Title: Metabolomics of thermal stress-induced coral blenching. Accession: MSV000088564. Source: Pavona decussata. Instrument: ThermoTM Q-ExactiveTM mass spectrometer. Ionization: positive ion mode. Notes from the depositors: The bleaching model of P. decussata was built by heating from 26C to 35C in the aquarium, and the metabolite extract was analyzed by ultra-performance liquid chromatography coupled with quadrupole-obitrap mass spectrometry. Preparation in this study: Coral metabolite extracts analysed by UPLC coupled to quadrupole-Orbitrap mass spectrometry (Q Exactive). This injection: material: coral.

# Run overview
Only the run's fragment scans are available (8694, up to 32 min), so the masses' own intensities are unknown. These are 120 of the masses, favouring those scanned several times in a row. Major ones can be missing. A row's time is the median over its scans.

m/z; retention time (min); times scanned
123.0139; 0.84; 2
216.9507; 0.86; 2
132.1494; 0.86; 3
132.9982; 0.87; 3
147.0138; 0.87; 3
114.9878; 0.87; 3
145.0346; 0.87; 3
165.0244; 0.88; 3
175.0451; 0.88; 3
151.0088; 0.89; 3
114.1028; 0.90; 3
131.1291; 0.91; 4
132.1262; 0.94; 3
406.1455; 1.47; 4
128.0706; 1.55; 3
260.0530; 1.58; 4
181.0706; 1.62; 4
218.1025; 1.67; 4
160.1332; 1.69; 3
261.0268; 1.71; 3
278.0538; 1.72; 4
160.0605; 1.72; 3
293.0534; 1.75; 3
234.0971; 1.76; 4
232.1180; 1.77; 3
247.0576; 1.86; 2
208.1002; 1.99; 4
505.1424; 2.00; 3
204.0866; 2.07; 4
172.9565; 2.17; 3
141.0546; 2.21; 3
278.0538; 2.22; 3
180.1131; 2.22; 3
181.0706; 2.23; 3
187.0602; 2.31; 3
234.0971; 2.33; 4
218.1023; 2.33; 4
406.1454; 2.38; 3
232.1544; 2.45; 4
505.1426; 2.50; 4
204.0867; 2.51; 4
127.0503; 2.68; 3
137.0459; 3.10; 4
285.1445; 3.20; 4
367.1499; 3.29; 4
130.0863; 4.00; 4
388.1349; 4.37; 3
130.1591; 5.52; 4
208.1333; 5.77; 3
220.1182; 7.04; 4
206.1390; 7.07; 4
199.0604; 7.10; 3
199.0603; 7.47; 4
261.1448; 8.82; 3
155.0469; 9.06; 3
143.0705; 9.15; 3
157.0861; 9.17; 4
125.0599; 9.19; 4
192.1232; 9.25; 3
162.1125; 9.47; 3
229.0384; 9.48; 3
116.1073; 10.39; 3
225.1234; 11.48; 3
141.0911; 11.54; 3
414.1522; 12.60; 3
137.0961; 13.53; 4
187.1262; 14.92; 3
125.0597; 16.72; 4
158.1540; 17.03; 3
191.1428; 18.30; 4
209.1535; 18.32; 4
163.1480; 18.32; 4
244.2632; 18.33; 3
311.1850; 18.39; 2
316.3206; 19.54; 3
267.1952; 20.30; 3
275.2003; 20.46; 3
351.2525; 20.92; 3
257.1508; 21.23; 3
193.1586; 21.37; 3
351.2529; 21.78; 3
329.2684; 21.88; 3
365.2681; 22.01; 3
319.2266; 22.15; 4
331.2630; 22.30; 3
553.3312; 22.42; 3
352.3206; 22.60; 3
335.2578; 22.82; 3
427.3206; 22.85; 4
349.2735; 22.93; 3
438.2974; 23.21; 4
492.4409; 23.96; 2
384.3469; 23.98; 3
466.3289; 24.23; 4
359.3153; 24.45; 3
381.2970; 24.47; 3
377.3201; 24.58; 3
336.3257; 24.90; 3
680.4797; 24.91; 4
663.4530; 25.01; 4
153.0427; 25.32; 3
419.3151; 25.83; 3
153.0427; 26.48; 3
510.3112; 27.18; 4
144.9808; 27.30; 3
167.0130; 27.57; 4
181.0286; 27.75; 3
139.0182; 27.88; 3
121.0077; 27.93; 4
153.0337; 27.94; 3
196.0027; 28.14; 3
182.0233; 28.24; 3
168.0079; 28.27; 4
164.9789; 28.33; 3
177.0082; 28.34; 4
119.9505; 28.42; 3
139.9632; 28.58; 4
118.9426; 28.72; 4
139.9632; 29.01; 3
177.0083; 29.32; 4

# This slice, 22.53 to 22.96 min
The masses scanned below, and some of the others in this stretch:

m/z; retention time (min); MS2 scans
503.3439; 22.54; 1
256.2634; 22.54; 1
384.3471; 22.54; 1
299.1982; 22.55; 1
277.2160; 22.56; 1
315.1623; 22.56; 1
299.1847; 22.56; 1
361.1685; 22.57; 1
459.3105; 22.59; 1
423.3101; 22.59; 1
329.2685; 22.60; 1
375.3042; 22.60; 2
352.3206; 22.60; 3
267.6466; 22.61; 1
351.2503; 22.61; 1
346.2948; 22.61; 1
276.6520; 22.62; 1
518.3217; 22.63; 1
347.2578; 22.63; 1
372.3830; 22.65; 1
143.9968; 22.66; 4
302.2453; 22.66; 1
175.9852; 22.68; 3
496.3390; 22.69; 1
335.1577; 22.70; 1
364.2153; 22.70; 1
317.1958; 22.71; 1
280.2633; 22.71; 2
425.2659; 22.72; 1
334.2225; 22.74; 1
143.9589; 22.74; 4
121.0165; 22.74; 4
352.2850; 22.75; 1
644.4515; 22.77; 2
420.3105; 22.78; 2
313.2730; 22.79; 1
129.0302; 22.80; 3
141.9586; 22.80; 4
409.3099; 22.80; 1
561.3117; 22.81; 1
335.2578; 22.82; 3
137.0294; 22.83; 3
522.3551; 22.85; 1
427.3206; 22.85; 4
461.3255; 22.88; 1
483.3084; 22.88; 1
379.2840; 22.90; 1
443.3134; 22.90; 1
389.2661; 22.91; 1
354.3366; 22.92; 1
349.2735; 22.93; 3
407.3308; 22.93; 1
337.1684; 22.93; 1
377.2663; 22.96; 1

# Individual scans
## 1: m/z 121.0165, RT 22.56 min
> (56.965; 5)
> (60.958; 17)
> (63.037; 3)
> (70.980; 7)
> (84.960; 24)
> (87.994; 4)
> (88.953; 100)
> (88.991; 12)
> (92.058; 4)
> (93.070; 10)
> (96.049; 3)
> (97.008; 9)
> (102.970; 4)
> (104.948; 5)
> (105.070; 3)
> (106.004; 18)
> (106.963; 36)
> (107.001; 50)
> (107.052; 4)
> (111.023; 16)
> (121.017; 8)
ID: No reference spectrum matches. No formula scored well. Precursor loses CH4O to 88.991.

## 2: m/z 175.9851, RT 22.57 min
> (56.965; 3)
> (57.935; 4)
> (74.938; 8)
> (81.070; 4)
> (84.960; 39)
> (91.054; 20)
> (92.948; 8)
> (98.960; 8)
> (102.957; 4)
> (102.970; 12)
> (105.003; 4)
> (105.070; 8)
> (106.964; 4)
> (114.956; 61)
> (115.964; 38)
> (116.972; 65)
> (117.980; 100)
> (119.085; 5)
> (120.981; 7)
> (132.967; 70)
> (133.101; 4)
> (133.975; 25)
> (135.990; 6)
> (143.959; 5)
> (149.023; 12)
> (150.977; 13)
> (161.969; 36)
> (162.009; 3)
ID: Reads as inorganic or metal-containing ion.

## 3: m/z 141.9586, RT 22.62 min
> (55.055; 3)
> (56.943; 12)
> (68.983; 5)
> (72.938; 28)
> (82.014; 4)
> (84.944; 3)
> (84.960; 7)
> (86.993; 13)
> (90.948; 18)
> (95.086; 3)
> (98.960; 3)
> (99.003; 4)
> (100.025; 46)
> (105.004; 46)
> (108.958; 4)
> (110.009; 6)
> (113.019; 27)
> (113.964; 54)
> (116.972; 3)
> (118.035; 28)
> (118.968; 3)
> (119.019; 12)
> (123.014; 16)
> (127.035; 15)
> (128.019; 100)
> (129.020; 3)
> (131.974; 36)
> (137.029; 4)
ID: Likely iron adduct ion: FeC3H4NO2+.

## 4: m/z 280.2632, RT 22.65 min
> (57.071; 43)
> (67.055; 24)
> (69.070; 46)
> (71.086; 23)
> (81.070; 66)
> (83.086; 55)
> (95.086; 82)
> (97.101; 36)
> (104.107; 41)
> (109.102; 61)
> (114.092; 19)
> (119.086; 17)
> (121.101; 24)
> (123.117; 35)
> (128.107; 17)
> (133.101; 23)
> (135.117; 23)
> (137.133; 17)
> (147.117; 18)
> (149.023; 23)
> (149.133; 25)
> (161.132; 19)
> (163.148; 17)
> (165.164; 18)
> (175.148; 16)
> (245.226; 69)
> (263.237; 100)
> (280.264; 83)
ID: Tentatively the lipid FA 18:2 amide (C18H33NO, [M+H]+).
Peak formulas, by exact mass:
  m/z 57.071 C4H9+
  m/z 67.055 C5H7+
  m/z 69.070 C5H9+
  m/z 71.086 C5H11+
  m/z 81.070 C6H9+
  m/z 83.086 C6H11+
  m/z 95.086 C7H11+
  m/z 97.101 C7H13+
  m/z 104.107 C5H14NO+
  m/z 109.102 C8H13+
  m/z 114.092 C6H12NO+
  m/z 119.086 C9H11+
  m/z 121.101 C9H13+
  m/z 123.117 C9H15+
  m/z 128.107 C7H14NO+
  m/z 133.101 C10H13+
  m/z 135.117 C10H15+
  m/z 137.133 C10H17+
  m/z 147.117 C11H15+
  m/z 149.133 C11H17+
  m/z 163.148 C12H19+
  m/z 165.164 C12H21+
  m/z 245.226 C18H29+ (H2O + NH3 lost)
  m/z 263.237 C18H31O+ (NH3 lost)
  m/z 280.264 C18H34NO+ (precursor)

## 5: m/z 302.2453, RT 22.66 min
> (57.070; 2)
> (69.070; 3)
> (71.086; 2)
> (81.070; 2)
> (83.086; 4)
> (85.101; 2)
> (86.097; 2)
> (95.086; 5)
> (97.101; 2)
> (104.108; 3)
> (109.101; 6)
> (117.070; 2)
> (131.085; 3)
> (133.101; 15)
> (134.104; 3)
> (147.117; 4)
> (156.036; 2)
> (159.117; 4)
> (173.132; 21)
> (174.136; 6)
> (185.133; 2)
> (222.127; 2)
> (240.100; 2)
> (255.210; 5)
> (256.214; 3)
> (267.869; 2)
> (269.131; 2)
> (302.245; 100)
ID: Comes out with scan 4, and the two masses fit one molecule, C18H33NO, as [M+H]+ there and [M+Na]+ here. That would make the ion C18H33NNaO+.
Peak formulas, by exact mass:
  m/z 57.070 C4H9+
  m/z 69.070 C5H9+
  m/z 71.086 C5H11+
  m/z 81.070 C6H9+
  m/z 83.086 C6H11+
  m/z 85.101 C6H13+
  m/z 86.097 C5H12N+
  m/z 95.086 C7H11+
  m/z 97.101 C7H13+
  m/z 104.108 C5H14NO+
  m/z 109.101 C8H13+
  m/z 117.070 C9H9+
  m/z 131.085 C10H11+
  m/z 133.101 C10H13+
  m/z 147.117 C11H15+
  m/z 159.117 C12H15+
  m/z 302.245 C18H33NNaO+ (precursor)

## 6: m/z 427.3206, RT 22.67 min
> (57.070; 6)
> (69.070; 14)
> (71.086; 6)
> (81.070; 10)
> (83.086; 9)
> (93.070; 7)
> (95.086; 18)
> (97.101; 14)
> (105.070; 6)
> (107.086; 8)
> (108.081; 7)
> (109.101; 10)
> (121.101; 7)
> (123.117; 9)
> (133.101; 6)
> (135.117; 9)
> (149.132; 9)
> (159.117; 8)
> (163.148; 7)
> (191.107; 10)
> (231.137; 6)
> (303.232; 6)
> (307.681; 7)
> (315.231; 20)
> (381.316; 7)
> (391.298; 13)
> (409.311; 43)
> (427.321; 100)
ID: Ion formula C28H43O3+; adduct and structure open.
Peak formulas, by exact mass:
  m/z 57.070 C4H9+
  m/z 69.070 C5H9+
  m/z 71.086 C5H11+
  m/z 81.070 C6H9+
  m/z 83.086 C6H11+
  m/z 93.070 C7H9+
  m/z 95.086 C7H11+
  m/z 97.101 C7H13+
  m/z 105.070 C8H9+
  m/z 107.086 C8H11+
  m/z 109.101 C8H13+
  m/z 121.101 C9H13+
  m/z 123.117 C9H15+
  m/z 133.101 C10H13+
  m/z 135.117 C10H15+
  m/z 149.132 C11H17+
  m/z 159.117 C12H15+
  m/z 163.148 C12H19+
  m/z 191.107 C12H15O2+
  m/z 231.137 C15H19O2+
  m/z 303.232 C20H31O2+
  m/z 381.316 C27H41O+ (CH2O2 lost)
  m/z 409.311 C28H41O2+ (H2O lost)
  m/z 427.321 C28H43O3+ (precursor)

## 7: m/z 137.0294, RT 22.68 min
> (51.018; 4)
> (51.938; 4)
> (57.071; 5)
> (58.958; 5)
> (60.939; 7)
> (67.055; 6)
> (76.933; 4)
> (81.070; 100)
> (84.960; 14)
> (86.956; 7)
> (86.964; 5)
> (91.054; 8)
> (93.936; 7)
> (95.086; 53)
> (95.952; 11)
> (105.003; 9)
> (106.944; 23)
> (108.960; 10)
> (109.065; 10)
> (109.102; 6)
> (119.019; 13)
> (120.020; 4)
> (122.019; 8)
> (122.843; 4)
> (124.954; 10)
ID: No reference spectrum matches. No formula scored well. Precursor loses H2O to 119.019. By mass alone: 91.054 C7H7+.

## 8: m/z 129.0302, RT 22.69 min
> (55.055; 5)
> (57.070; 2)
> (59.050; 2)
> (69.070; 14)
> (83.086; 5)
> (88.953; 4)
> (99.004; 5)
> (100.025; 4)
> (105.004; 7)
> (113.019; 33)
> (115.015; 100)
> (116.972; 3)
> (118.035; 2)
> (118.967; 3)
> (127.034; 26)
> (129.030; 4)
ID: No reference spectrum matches. No formula scored well.

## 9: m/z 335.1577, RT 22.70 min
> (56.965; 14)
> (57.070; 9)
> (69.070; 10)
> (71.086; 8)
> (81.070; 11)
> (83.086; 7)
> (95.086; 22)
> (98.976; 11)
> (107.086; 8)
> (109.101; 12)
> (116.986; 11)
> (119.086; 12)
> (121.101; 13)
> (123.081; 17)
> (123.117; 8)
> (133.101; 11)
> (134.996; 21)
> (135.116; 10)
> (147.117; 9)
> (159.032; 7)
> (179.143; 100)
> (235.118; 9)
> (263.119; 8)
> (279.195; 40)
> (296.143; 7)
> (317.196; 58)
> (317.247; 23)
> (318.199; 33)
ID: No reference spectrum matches. No formula scored well. By mass alone: 147.117 C11H15+, 133.101 C10H13+, 123.117 C9H15+, 123.081 C8H11O+, 121.101 C9H13+, 119.086 C9H11+, 109.101 C8H13+, 107.086 C8H11+, 95.086 C7H11+, 83.086 C6H11+, 81.070 C6H9+, 71.086 C5H11+, 69.070 C5H9+, 57.070 C4H9+.

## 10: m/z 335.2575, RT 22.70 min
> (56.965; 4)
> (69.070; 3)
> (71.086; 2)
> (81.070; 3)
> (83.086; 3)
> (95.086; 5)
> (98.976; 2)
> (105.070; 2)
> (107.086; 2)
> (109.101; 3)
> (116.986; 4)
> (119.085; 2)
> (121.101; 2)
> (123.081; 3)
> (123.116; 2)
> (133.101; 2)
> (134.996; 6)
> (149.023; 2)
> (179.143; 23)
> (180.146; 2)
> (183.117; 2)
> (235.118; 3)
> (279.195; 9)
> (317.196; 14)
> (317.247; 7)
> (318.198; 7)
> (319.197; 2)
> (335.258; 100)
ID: Ion formula C21H35O3+; adduct and structure open.
Peak formulas, by exact mass:
  m/z 69.070 C5H9+
  m/z 71.086 C5H11+
  m/z 81.070 C6H9+
  m/z 83.086 C6H11+
  m/z 95.086 C7H11+
  m/z 105.070 C8H9+
  m/z 107.086 C8H11+
  m/z 109.101 C8H13+
  m/z 119.085 C9H11+
  m/z 121.101 C9H13+
  m/z 123.081 C8H11O+
  m/z 123.116 C9H15+
  m/z 133.101 C10H13+
  m/z 179.143 C12H19O+
  m/z 183.117 C14H15+
  m/z 279.195 C17H27O3+ (C4H8 lost)
  m/z 317.247 C21H33O2+ (H2O lost)
  m/z 335.258 C21H35O3+ (precursor)

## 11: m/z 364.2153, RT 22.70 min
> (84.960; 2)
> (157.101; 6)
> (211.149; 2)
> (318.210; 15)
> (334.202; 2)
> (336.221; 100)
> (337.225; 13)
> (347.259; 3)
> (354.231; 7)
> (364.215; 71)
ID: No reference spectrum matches. Candidate ion formulas, none certain: C17H34NO5S+, score 0.51. The first would be C17H33NO5S as [M+H]+. If C17H34NO5S+: fragment formulas: 336.221 C16H34NO4S+, 318.210 C16H32NO3S+, 157.101 C12H13+. Precursor loses CO to 336.221, CH2O2 to 318.210.

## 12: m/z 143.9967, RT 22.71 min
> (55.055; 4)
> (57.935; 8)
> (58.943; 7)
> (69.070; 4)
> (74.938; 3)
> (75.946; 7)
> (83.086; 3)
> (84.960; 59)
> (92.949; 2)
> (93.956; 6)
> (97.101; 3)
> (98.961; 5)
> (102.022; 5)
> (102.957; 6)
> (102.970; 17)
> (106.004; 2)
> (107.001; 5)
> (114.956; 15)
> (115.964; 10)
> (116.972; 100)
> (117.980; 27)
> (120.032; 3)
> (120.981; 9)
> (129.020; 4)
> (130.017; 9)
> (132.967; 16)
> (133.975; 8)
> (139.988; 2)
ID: Reads as inorganic or metal-containing ion.

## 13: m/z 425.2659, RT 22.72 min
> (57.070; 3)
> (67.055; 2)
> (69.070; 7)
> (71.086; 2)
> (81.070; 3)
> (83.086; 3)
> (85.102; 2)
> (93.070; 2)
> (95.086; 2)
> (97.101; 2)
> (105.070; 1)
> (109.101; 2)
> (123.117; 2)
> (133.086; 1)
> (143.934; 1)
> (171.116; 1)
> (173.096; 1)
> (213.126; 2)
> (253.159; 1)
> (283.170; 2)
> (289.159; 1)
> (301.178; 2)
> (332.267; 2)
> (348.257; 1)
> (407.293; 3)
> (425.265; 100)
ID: Tentative composition C25H38NaO4+. This ion alone may not settle the call.
Peak formulas, by exact mass:
  m/z 57.070 C4H9+
  m/z 67.055 C5H7+
  m/z 69.070 C5H9+
  m/z 71.086 C5H11+
  m/z 81.070 C6H9+
  m/z 83.086 C6H11+
  m/z 85.102 C6H13+
  m/z 93.070 C7H9+
  m/z 95.086 C7H11+
  m/z 97.101 C7H13+
  m/z 105.070 C8H9+
  m/z 109.101 C8H13+
  m/z 123.117 C9H15+
  m/z 171.116 C13H15+
  m/z 173.096 C12H13O+
  m/z 213.126 C13H18NaO+
  m/z 253.159 C18H21O+
  m/z 283.170 C19H23O2+
  m/z 301.178 C17H26NaO3+
  m/z 425.265 C25H38NaO4+ (precursor)

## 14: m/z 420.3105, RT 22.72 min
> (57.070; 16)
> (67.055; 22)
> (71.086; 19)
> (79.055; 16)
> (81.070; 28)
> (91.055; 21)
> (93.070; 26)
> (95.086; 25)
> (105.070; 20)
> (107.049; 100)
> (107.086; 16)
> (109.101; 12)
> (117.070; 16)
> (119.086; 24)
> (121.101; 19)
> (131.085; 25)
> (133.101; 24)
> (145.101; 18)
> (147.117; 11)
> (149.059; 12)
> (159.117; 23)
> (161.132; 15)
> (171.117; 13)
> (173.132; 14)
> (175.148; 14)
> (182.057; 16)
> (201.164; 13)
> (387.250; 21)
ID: Ion formula C25H42NO4+; adduct and structure open.
Peak formulas, by exact mass:
  m/z 57.070 C4H9+
  m/z 67.055 C5H7+
  m/z 71.086 C5H11+
  m/z 79.055 C6H7+
  m/z 81.070 C6H9+
  m/z 91.055 C7H7+
  m/z 93.070 C7H9+
  m/z 95.086 C7H11+
  m/z 105.070 C8H9+
  m/z 107.049 C7H7O+
  m/z 107.086 C8H11+
  m/z 109.101 C8H13+
  m/z 117.070 C9H9+
  m/z 119.086 C9H11+
  m/z 121.101 C9H13+
  m/z 131.085 C10H11+
  m/z 133.101 C10H13+
  m/z 145.101 C11H13+
  m/z 147.117 C11H15+
  m/z 149.059 C9H9O2+
  m/z 159.117 C12H15+
  m/z 171.117 C13H15+
  m/z 173.132 C13H17+
  m/z 175.148 C13H19+
  m/z 182.057 C9H10O4+•
  m/z 201.164 C15H21+

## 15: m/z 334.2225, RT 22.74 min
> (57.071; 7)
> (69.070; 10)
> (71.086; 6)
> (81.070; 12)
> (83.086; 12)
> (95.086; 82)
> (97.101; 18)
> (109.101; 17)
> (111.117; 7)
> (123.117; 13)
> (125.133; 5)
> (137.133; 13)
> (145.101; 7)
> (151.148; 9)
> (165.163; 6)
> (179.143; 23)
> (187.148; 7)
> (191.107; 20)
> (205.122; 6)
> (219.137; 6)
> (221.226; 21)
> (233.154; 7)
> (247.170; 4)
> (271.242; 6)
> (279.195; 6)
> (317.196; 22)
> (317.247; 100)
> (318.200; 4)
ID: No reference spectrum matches. No formula scored well. Precursor loses NH3 to 317.196. By mass alone: 165.163 C12H21+, 151.148 C11H19+, 137.133 C10H17+, 125.133 C9H17+, 123.117 C9H15+, 111.117 C8H15+, 109.101 C8H13+, 97.101 C7H13+, 95.086 C7H11+, 83.086 C6H11+, 81.070 C6H9+, 71.086 C5H11+, 69.070 C5H9+, 57.071 C4H9+.

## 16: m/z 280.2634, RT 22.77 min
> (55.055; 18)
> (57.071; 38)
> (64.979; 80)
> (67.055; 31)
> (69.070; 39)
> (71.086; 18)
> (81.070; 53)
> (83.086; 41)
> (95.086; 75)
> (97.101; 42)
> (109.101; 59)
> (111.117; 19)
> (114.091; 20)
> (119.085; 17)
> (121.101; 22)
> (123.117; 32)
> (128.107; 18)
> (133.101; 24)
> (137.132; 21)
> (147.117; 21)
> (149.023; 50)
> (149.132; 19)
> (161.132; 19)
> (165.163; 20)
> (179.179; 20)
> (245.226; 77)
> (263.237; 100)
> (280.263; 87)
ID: Ion formula C18H34NO+; adduct and structure open.
Peak formulas, by exact mass:
  m/z 55.055 C4H7+
  m/z 57.071 C4H9+
  m/z 67.055 C5H7+
  m/z 69.070 C5H9+
  m/z 71.086 C5H11+
  m/z 81.070 C6H9+
  m/z 83.086 C6H11+
  m/z 95.086 C7H11+
  m/z 97.101 C7H13+
  m/z 109.101 C8H13+
  m/z 111.117 C8H15+
  m/z 114.091 C6H12NO+
  m/z 119.085 C9H11+
  m/z 121.101 C9H13+
  m/z 123.117 C9H15+
  m/z 128.107 C7H14NO+
  m/z 133.101 C10H13+
  m/z 137.132 C10H17+
  m/z 147.117 C11H15+
  m/z 149.132 C11H17+
  m/z 165.163 C12H21+
  m/z 179.179 C13H23+
  m/z 245.226 C18H29+ (H2O + NH3 lost)
  m/z 263.237 C18H31O+ (NH3 lost)
  m/z 280.263 C18H34NO+ (precursor)

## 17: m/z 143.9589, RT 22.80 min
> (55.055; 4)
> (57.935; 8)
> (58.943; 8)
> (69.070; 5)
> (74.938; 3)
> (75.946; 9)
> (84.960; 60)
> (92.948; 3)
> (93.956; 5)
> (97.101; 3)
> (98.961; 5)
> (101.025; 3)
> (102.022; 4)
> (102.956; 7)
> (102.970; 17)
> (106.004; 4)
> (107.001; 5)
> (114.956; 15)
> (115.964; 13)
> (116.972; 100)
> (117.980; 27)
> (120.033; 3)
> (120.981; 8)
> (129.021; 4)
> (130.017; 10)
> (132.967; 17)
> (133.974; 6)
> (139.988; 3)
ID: Reads as inorganic or metal-containing ion.

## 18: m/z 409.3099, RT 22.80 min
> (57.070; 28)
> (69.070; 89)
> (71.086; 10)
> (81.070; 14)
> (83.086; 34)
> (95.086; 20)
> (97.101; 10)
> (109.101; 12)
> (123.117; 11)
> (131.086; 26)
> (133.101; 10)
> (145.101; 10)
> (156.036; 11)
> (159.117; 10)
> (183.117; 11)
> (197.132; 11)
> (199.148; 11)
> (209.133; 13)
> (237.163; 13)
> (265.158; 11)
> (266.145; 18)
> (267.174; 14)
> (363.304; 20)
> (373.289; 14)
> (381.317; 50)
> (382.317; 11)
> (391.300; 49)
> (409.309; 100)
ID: Ion formula C28H41O2+; adduct and structure open.
Peak formulas, by exact mass:
  m/z 57.070 C4H9+
  m/z 69.070 C5H9+
  m/z 71.086 C5H11+
  m/z 81.070 C6H9+
  m/z 83.086 C6H11+
  m/z 95.086 C7H11+
  m/z 97.101 C7H13+
  m/z 109.101 C8H13+
  m/z 123.117 C9H15+
  m/z 131.086 C10H11+
  m/z 133.101 C10H13+
  m/z 145.101 C11H13+
  m/z 159.117 C12H15+
  m/z 183.117 C14H15+
  m/z 197.132 C15H17+
  m/z 199.148 C15H19+
  m/z 209.133 C16H17+
  m/z 237.163 C18H21+
  m/z 363.304 C27H39+ (CH2O2 lost)
  m/z 373.289 C28H37+ (2 H2O lost)
  m/z 381.317 C27H41O+ (CO lost)
  m/z 391.300 C28H39O+ (H2O lost)
  m/z 409.309 C28H41O2+ (precursor)

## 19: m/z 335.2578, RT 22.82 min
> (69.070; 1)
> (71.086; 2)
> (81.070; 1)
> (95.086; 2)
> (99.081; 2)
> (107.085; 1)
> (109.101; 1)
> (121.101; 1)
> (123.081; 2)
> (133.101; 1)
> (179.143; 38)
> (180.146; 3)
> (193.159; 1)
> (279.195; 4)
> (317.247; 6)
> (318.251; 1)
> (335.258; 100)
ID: Ion formula C21H35O3+; adduct and structure open.
Peak formulas, by exact mass:
  m/z 71.086 C5H11+
  m/z 95.086 C7H11+
  m/z 99.081 C6H11O+
  m/z 123.081 C8H11O+
  m/z 179.143 C12H19O+
  m/z 279.195 C17H27O3+ (C4H8 lost)
  m/z 317.247 C21H33O2+ (H2O lost)
  m/z 335.258 C21H35O3+ (precursor)

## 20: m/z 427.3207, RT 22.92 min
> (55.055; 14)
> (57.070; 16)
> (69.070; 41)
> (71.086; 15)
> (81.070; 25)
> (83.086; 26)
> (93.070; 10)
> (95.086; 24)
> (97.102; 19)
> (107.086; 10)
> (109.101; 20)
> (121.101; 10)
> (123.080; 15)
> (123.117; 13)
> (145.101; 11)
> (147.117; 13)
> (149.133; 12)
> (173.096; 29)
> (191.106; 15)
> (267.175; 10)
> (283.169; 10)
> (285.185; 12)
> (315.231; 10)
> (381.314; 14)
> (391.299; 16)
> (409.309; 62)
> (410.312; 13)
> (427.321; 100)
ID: Likely formula C28H42O3 ([M+H]+, ion C28H43O3+). Class: Steroids and steroid derivatives.
Peak formulas, by exact mass:
  m/z 55.055 C4H7+
  m/z 57.070 C4H9+
  m/z 69.070 C5H9+
  m/z 71.086 C5H11+
  m/z 81.070 C6H9+
  m/z 83.086 C6H11+
  m/z 93.070 C7H9+
  m/z 95.086 C7H11+
  m/z 97.102 C7H13+
  m/z 107.086 C8H11+
  m/z 109.101 C8H13+
  m/z 121.101 C9H13+
  m/z 123.080 C8H11O+
  m/z 123.117 C9H15+
  m/z 145.101 C11H13+
  m/z 147.117 C11H15+
  m/z 149.133 C11H17+
  m/z 173.096 C12H13O+
  m/z 191.106 C12H15O2+
  m/z 267.175 C19H23O+
  m/z 285.185 C19H25O2+
  m/z 391.299 C28H39O+ (2 H2O lost)
  m/z 409.309 C28H41O2+ (H2O lost)
  m/z 427.321 C28H43O3+ (precursor)
Chance of each structure for C28H42O3 [M+H]+:
  5,8-Epidioxyergosta-6,9(11),22-trien-3-ol, CC(C)C(C)C=CC(C)C1CCC2C34C=CC5(CC(O)CCC5(C)C3=CCC12C)OO4, p=7%
  CC(C)C(C)C=CC(C)C1CCC2C3C(=O)C4OC45CC(O)CCC5(C)C3=CCC12C, p=6%
  something else, p=87%

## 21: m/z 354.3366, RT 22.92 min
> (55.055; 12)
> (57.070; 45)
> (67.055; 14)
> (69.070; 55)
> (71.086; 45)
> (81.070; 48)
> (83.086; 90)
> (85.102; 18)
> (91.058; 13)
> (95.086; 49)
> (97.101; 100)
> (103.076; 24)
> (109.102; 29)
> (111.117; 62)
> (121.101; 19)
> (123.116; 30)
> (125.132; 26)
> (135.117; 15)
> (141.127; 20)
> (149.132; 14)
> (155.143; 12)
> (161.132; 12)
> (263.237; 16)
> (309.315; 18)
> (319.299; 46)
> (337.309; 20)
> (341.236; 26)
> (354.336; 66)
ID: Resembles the [M+H]+ spectrum of FA 22:1 amide (m/z 338.3417); the precursor differs by +O. That gives C22H43NO2 ([M+H]+). Treat the relationship as a lead only.
Peak formulas, by exact mass:
  m/z 55.055 C4H7+
  m/z 57.070 C4H9+
  m/z 67.055 C5H7+
  m/z 69.070 C5H9+
  m/z 71.086 C5H11+
  m/z 81.070 C6H9+
  m/z 83.086 C6H11+
  m/z 85.102 C6H13+
  m/z 95.086 C7H11+
  m/z 97.101 C7H13+
  m/z 109.102 C8H13+
  m/z 111.117 C8H15+
  m/z 121.101 C9H13+
  m/z 123.116 C9H15+
  m/z 125.132 C9H17+
  m/z 135.117 C10H15+
  m/z 141.127 C9H17O+
  m/z 149.132 C11H17+
  m/z 354.336 C22H44NO2+ (precursor)

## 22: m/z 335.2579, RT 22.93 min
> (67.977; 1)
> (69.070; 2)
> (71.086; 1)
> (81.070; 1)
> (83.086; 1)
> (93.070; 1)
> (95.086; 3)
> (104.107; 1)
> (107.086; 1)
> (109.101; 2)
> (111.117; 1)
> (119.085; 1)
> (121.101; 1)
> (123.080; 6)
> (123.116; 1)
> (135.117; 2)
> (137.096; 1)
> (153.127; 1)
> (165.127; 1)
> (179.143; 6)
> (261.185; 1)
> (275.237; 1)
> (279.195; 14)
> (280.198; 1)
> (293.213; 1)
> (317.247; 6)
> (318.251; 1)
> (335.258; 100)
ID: Ion formula C21H35O3+; adduct and structure open.
Peak formulas, by exact mass:
  m/z 69.070 C5H9+
  m/z 71.086 C5H11+
  m/z 81.070 C6H9+
  m/z 83.086 C6H11+
  m/z 93.070 C7H9+
  m/z 95.086 C7H11+
  m/z 107.086 C8H11+
  m/z 109.101 C8H13+
  m/z 111.117 C8H15+
  m/z 119.085 C9H11+
  m/z 121.101 C9H13+
  m/z 123.080 C8H11O+
  m/z 123.116 C9H15+
  m/z 135.117 C10H15+
  m/z 137.096 C9H13O+
  m/z 153.127 C10H17O+
  m/z 165.127 C11H17O+
  m/z 179.143 C12H19O+
  m/z 261.185 C17H25O2+ (C4H10O lost)
  m/z 275.237 C19H31O+ (C2H4O2 lost)
  m/z 279.195 C17H27O3+ (C4H8 lost)
  m/z 317.247 C21H33O2+ (H2O lost)
  m/z 335.258 C21H35O3+ (precursor)

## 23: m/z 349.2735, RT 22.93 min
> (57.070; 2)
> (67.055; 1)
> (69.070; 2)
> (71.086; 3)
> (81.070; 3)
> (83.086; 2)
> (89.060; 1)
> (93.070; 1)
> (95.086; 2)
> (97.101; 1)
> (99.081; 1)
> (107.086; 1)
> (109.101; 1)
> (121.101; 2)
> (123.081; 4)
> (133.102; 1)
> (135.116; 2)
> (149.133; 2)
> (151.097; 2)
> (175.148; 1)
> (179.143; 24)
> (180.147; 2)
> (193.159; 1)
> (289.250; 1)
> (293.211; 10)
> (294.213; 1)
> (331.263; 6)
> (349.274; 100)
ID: Ion formula C22H37O3+; adduct and structure open.
Peak formulas, by exact mass:
  m/z 57.070 C4H9+
  m/z 67.055 C5H7+
  m/z 69.070 C5H9+
  m/z 71.086 C5H11+
  m/z 81.070 C6H9+
  m/z 83.086 C6H11+
  m/z 95.086 C7H11+
  m/z 99.081 C6H11O+
  m/z 107.086 C8H11+
  m/z 109.101 C8H13+
  m/z 121.101 C9H13+
  m/z 123.081 C8H11O+
  m/z 133.102 C10H13+
  m/z 135.116 C10H15+
  m/z 149.133 C11H17+
  m/z 175.148 C13H19+
  m/z 179.143 C12H19O+
  m/z 193.159 C13H21O+
  m/z 293.211 C18H29O3+ (C4H8 lost)
  m/z 331.263 C22H35O2+ (H2O lost)
  m/z 349.274 C22H37O3+ (precursor)

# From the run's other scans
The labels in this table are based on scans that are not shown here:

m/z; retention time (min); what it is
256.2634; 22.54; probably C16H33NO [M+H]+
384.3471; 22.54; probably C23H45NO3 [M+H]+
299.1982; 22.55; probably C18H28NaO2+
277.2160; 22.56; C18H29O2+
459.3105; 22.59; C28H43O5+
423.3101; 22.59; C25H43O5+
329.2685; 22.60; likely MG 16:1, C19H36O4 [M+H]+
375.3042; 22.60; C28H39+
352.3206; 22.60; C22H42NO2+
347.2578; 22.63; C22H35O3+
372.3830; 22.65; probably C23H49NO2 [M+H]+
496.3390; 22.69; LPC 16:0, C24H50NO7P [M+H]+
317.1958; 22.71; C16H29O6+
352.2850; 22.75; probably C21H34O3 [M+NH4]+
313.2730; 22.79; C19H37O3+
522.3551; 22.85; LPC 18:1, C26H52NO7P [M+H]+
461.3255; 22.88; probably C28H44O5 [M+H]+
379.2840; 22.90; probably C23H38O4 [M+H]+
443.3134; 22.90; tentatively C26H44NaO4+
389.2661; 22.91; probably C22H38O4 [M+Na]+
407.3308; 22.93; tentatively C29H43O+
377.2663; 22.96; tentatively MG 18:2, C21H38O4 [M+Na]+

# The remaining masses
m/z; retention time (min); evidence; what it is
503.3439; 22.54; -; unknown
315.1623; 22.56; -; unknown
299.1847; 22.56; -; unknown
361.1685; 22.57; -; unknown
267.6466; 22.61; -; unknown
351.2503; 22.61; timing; probably [M+Na]+ of the molecule that gives 329.2685 (likely MG 16:1)
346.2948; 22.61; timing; probably [M+NH4]+ of the molecule that gives 329.2685 (likely MG 16:1)
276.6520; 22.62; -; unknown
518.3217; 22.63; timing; probably [M+Na]+ of the molecule that gives 496.3390 (LPC 16:0)
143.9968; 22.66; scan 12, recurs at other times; probably an inorganic or metal-containing ion (perhaps background, or a peak's tail)
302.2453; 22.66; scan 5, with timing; probably [M+Na]+ of the molecule that gives 280.2633 (tentatively FA 18:2 amide)
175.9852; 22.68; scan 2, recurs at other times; probably an inorganic or metal-containing ion (perhaps background, or a peak's tail)
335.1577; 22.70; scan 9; unknown
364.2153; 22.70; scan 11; unknown
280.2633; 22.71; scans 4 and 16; tentatively FA 18:2 amide, C18H33NO [M+H]+
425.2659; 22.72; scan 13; tentatively C25H38NaO4+
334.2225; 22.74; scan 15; unknown
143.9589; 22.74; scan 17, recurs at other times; probably an inorganic or metal-containing ion (perhaps background, or a peak's tail)
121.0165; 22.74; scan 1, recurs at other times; unknown (perhaps background, or a peak's tail)
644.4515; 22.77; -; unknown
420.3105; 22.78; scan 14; C25H42NO4+
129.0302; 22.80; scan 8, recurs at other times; unknown (perhaps background, or a peak's tail)
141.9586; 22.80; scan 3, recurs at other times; probably an iron adduct ion (perhaps background, or a peak's tail)
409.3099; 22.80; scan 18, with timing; probably [M+H-H2O]+ of the molecule that gives 427.3206 (C28H42O3)
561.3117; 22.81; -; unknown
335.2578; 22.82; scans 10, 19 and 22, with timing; probably [M+H]+ of the molecule that gives 352.2850 (C21H34O3)
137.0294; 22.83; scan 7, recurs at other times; unknown (perhaps background, or a peak's tail)
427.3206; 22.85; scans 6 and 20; probably C28H42O3 [M+H]+
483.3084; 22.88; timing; probably [M+Na]+ of the molecule that gives 461.3255 (C28H44O5)
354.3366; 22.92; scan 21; probably C22H43NO2 [M+H]+
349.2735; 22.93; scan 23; C22H37O3+
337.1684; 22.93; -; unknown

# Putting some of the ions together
- At 22.60 min, 3 masses probably come from one molecule, likely MG 16:1 (C19H36O4): 329.2685 [M+H]+, 351.2503 [M+Na]+ and 346.2948 [M+NH4]+.
- At 22.69 min, 2 masses probably come from one molecule, LPC 16:0 (C24H50NO7P): 496.3390 [M+H]+ and 518.3217 [M+Na]+.
- At 22.71 min, 2 masses probably come from one molecule, tentatively FA 18:2 amide (C18H33NO): 280.2633 [M+H]+ and 302.2453 [M+Na]+.
- At 22.75 min, 2 masses probably come from one molecule, C21H34O3: 352.2850 [M+NH4]+ and 335.2578 [M+H]+.
- At 22.85 min, 2 masses probably come from one molecule, C28H42O3: 427.3206 [M+H]+ and 409.3099 [M+H-H2O]+.
- At 22.88 min, 2 masses probably come from one molecule, C28H44O5: 461.3255 [M+H]+ and 483.3084 [M+Na]+.